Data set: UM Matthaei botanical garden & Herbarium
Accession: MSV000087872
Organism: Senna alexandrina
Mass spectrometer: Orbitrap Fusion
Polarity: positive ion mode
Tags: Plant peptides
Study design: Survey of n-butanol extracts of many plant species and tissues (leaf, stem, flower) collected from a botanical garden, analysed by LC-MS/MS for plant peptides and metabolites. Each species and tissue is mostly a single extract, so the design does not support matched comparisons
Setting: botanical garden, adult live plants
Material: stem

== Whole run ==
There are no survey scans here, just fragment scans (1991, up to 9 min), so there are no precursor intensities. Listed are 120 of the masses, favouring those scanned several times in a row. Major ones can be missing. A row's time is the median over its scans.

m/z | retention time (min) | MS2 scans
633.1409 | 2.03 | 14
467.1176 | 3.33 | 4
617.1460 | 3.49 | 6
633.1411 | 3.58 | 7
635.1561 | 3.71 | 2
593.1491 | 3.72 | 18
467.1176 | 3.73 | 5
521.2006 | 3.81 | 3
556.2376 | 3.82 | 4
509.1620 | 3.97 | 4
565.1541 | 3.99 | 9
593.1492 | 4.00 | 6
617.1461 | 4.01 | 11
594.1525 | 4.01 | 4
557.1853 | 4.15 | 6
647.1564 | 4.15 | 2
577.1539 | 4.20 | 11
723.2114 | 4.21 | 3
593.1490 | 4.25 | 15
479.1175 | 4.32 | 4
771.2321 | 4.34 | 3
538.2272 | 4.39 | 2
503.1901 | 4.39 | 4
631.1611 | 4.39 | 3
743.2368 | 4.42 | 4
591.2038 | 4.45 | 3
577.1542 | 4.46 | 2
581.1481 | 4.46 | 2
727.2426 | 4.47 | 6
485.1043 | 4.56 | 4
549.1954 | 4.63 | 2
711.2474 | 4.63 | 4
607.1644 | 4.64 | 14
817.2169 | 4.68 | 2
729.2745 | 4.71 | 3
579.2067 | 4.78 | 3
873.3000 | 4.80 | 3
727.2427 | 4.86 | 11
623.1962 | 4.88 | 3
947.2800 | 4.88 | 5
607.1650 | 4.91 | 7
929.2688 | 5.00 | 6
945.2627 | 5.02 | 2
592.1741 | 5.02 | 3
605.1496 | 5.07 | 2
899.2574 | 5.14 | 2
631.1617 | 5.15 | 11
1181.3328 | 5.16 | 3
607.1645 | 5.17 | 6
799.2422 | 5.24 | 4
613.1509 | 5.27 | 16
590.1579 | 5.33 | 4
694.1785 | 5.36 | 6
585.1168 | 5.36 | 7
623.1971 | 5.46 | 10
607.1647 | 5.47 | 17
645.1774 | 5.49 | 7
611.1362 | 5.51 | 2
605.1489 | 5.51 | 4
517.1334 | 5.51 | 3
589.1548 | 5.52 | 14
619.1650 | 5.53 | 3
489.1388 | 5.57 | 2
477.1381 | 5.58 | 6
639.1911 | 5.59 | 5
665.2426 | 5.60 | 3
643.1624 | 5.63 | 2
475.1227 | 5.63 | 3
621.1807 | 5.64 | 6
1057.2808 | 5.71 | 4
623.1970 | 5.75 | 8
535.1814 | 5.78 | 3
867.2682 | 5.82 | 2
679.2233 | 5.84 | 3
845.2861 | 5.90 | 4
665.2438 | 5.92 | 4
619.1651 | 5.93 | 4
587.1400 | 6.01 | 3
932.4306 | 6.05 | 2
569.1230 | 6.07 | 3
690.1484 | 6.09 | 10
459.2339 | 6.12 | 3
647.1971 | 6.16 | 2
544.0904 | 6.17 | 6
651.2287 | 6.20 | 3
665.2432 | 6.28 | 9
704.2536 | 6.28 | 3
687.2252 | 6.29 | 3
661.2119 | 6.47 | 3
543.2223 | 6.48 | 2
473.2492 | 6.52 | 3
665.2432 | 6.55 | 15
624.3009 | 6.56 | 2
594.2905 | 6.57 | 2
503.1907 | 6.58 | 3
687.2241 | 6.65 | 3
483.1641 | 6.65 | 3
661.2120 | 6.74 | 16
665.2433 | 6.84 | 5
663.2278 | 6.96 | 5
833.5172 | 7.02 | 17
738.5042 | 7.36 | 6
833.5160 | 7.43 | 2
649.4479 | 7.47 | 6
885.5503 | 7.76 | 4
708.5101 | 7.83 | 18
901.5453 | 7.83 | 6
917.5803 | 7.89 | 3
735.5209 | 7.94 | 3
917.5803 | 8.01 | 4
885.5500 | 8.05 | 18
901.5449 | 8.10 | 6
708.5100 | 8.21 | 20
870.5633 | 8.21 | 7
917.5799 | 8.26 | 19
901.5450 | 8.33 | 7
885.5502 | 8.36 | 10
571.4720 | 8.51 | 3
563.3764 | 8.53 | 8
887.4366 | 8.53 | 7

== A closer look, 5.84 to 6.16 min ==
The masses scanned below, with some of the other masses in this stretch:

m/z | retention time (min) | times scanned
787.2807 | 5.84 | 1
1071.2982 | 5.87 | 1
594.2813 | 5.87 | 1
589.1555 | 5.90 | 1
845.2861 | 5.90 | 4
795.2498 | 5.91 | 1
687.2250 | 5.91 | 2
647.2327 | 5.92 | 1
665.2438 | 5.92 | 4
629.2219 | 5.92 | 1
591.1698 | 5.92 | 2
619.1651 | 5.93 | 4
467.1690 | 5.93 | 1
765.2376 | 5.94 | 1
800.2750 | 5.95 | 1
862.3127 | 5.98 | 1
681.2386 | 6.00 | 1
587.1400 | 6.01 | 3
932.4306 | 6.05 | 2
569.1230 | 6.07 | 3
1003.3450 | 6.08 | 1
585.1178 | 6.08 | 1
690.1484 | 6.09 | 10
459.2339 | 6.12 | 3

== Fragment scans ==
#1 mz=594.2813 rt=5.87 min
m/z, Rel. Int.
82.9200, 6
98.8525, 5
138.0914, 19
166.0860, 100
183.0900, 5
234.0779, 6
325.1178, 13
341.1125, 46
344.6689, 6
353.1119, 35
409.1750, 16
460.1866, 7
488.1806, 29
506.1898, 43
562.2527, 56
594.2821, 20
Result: Ion formula probably C32H40N3O8+. Confidence 0.55.
Annotated peaks: 138.0914: C8H12NO+ | 166.0860: C9H12NO2+ | 325.1178: C18H17N2O4+ | 341.1125: C18H17N2O5+ | 353.1119: C16H19NO8+• | 409.1750: C23H25N2O5+ | 460.1866: C26H26N3O5+ | 594.2821: C32H40N3O8+ precursor

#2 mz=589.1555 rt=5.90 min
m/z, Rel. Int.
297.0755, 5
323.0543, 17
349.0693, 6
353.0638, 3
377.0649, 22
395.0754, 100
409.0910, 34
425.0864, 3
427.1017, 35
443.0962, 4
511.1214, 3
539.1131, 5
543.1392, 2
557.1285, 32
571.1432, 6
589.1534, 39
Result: Ion formula probably C28H29O14+. Confidence 0.51.
Annotated peaks: 297.0755: C17H13O5+ | 377.0649: C21H13O7+ | 395.0754: C21H15O8+ | 409.0910: C22H17O8+ | 427.1017: C22H19O9+ | 557.1285: C27H25O13+ (CH4O lost) | 589.1534: C28H29O14+ precursor

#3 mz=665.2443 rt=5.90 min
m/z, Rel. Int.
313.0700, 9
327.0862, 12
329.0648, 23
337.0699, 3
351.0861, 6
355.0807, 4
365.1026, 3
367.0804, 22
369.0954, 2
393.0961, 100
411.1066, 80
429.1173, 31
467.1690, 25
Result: Ion C32H41O15+, likely [M+H]+ of C32H40O15; structure open.

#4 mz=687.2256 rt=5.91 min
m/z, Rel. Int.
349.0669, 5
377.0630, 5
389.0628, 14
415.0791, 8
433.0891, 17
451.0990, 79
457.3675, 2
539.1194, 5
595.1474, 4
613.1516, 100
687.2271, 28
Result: Comes out with scan 3, and the two masses fit one molecule, C32H40O15, as [M+H]+ there and [M+Na]+ here. From this scan alone: Ion formula probably C35H35N4O11+. A better scan would help confirm this. Confidence 0.72.
Annotated peaks: 349.0669: C15H13N2O8+ | 377.0630: C16H13N2O9+ | 389.0628: C17H13N2O9+ | 433.0891: C19H17N2O10+ | 451.0990: C19H19N2O11+ | 539.1194: C28H19N4O8+ | 687.2271: C35H35N4O11+ precursor

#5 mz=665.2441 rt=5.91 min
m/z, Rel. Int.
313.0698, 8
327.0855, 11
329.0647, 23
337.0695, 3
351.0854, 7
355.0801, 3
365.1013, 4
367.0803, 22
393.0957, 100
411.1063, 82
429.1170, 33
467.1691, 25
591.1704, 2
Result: Ion C32H41O15+, likely [M+H]+ of C32H40O15; structure open.

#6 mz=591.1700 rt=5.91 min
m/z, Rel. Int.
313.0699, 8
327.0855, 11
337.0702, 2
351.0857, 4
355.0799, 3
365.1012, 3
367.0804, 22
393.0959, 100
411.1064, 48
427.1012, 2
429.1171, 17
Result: Ion formula C28H31O14+; adduct and structure open.

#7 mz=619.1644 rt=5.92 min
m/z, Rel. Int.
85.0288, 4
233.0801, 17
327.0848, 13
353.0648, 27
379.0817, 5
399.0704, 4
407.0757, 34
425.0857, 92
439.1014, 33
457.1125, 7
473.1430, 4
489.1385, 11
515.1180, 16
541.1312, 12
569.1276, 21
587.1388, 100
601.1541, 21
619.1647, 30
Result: Ion formula C29H31O15+; adduct and structure open. Confidence 0.94.
Annotated peaks: 85.0288: C4H5O2+ | 233.0801: C13H13O4+ | 379.0817: C21H15O7+ | 399.0704: C20H15O9+ | 407.0757: C22H15O8+ | 457.1125: C23H21O10+ | 489.1385: C24H25O11+ | 515.1180: C25H23O12+ | 587.1388: C28H27O14+ (CH4O lost) | 601.1541: C29H29O14+ (H2O lost) | 619.1647: C29H31O15+ precursor

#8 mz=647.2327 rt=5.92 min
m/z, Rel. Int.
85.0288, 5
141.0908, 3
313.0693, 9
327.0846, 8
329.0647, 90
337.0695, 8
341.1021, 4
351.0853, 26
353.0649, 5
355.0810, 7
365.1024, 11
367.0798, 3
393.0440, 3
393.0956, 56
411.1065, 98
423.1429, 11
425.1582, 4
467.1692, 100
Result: Elutes with scan 3, and together they fit one molecule, C32H40O15, as [M+H]+ there and [M+H-H2O]+ here. That would make the ion C32H39O14+.

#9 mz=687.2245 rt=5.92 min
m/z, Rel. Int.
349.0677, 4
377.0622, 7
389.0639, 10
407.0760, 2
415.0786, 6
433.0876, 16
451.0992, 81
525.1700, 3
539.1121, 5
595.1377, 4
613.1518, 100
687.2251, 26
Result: Elutes with scan 3, and together they fit one molecule, C32H40O15, as [M+H]+ there and [M+Na]+ here. The ion is then C32H40NaO15+.
Annotated peaks: 389.0639: C20H14NaO7+ | 451.0992: C22H20NaO9+ | 613.1518: C28H30NaO14+ (C4H10O lost) | 687.2251: C32H40NaO15+ precursor

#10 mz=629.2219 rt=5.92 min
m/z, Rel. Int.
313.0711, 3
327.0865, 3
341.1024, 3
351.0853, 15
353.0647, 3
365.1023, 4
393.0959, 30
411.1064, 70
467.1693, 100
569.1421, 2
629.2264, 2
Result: Comes out with scan 3, and the two masses fit one molecule, C32H40O15, as [M+H]+ there and [M+H-2H2O]+ here. So this ion is probably C32H37O13+.

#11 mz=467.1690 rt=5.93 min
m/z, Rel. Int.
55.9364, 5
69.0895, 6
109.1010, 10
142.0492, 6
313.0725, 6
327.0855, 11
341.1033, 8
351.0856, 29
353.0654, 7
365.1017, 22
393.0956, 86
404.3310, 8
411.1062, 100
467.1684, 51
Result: Ion formula probably C26H27O8+.

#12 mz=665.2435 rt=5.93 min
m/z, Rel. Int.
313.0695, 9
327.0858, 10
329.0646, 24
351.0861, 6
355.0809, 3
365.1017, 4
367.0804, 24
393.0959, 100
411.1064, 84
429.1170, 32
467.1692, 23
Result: Ion C32H41O15+, likely [M+H]+ of C32H40O15; structure open.

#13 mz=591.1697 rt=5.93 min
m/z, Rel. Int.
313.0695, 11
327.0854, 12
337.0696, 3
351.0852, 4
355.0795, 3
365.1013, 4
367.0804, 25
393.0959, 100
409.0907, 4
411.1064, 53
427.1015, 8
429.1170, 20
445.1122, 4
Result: Ion formula C28H31O14+; adduct and structure open.

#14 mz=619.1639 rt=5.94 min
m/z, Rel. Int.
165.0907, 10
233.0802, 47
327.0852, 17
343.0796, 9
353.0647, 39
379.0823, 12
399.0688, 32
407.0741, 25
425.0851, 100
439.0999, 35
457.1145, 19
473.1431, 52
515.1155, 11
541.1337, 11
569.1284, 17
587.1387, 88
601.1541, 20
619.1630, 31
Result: Ion formula C29H31O15+; adduct and structure open.

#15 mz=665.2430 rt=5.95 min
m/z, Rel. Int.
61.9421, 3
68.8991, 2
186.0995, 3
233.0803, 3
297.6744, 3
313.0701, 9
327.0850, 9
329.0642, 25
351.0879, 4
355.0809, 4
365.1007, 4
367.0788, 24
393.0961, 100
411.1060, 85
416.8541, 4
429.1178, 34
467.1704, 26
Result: Ion formula probably C32H41O15+. A better scan would help confirm this.

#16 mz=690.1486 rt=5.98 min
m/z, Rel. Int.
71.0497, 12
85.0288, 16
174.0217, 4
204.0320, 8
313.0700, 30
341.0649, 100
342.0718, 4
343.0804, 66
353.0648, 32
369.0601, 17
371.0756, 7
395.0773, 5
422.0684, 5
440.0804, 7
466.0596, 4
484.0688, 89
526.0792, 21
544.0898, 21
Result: Small ions: 85.0288 C4H5O2+, 71.0497 C4H7O+. No formula scored well. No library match.

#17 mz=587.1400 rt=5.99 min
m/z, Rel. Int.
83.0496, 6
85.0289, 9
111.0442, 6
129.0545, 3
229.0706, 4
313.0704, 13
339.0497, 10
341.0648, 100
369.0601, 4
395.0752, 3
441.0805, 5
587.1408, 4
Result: Ion formula probably C28H27O14+.

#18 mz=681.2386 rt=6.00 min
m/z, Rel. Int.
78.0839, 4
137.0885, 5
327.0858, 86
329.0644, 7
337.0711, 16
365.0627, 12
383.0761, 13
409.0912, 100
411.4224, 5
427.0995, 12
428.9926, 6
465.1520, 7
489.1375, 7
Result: Ion formula C32H41O16+; adduct and structure open. A better scan would help confirm this.

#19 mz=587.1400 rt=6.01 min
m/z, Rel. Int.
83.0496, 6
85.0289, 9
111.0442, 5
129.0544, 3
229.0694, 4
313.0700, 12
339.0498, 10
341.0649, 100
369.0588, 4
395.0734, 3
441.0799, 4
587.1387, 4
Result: Ion formula probably C28H27O14+. Confidence 0.51.
Annotated peaks: 83.0496: C5H7O+ | 85.0289: C4H5O2+ | 111.0442: C6H7O2+ | 339.0498: C18H11O7+ | 341.0649: C18H13O7+ | 587.1387: C28H27O14+ precursor

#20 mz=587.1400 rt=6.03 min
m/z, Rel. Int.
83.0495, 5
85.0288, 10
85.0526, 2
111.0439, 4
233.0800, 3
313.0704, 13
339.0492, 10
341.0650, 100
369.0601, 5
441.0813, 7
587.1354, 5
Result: Ion formula probably C28H27O14+. Confidence 0.51.
Annotated peaks: 83.0495: C5H7O+ | 85.0288: C4H5O2+ | 111.0439: C6H7O2+ | 313.0704: C17H13O6+ | 341.0650: C18H13O7+ | 369.0601: C19H13O8+ | 441.0813: C22H17O10+ | 587.1354: C28H27O14+ precursor

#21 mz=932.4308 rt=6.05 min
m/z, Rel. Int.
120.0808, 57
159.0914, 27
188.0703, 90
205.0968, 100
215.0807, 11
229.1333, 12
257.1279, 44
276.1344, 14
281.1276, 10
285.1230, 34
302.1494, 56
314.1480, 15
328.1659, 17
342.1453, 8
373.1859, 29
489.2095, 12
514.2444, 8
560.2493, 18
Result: Small ions: 159.0914 C10H11N2+, 120.0808 C8H10N+. No formula scored well. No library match.

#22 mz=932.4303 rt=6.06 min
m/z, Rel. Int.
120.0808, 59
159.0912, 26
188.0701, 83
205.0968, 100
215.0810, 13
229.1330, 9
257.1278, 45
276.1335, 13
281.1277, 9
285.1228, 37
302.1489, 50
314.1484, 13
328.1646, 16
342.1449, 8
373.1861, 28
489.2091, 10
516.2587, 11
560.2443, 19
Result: Small ions: 120.0808 C8H10N+. No formula scored well. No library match.

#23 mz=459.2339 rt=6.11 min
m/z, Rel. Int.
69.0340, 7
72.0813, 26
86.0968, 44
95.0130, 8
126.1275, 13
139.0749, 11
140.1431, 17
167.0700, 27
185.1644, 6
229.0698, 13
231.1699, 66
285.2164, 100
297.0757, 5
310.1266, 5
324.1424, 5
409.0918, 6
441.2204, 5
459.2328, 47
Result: Small ions: 140.1431 C9H18N+, 126.1275 C8H16N+, 95.0130 C5H3O2+, 86.0968 C5H12N+, 72.0813 C4H10N+. No formula scored well. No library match.

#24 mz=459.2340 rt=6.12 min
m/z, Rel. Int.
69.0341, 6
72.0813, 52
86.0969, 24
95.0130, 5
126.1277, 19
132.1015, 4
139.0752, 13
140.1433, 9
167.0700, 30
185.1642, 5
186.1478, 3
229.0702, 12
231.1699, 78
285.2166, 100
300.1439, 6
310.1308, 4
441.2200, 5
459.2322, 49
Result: Small ions: 140.1433 C9H18N+, 126.1277 C8H16N+, 95.0130 C5H3O2+, 86.0969 C5H12N+, 72.0813 C4H10N+. No formula scored well. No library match.

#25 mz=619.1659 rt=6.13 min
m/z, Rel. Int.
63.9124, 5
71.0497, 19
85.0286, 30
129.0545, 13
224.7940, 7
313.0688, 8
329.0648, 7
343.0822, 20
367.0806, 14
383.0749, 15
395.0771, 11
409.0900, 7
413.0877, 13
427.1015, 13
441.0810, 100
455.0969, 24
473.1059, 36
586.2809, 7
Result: Ion C29H31O15+, likely [M+H]+ of C29H30O15; structure open. Confidence 0.96. Class: Naphthacenes.
Annotated peaks: 71.0497: C4H7O+ | 85.0286: C4H5O2+ | 129.0545: C6H9O3+ | 343.0822: C18H15O7+ | 367.0806: C20H15O7+ | 395.0771: C21H15O8+ | 413.0877: C21H17O9+ | 441.0810: C22H17O10+ | 455.0969: C23H19O10+

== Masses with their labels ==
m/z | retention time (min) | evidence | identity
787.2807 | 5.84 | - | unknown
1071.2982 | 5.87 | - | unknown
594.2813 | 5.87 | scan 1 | tentatively C32H40N3O8+
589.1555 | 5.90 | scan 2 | tentatively C28H29O14+
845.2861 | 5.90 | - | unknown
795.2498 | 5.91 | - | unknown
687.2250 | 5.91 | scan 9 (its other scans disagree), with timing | probably [M+Na]+ of the molecule that gives 665.2438 (C32H40O15)
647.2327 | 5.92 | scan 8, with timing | probably [M+H-H2O]+ of the molecule that gives 665.2438 (C32H40O15)
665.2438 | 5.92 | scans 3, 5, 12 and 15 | probably C32H40O15 [M+H]+
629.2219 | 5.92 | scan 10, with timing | probably [M+H-2H2O]+ of the molecule that gives 665.2438 (C32H40O15)
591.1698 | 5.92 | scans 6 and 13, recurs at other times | probably C28H31O14+ (perhaps background, or a peak's tail)
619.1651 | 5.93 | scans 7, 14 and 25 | probably C29H30O15 [M+H]+
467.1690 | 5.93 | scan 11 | tentatively C26H27O8+
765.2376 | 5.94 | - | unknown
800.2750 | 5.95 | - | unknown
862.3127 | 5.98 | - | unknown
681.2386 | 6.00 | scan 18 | probably C32H41O16+
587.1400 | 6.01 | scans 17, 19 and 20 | tentatively C28H27O14+
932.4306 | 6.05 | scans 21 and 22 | unknown
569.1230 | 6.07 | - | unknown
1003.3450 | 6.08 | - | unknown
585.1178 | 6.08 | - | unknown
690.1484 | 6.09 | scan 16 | unknown
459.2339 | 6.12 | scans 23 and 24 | unknown

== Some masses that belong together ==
- At 5.92 min, 4 masses probably come from one molecule, C32H40O15: 665.2438 [M+H]+, 687.2250 [M+Na]+, 647.2327 [M+H-H2O]+ and 629.2219 [M+H-2H2O]+.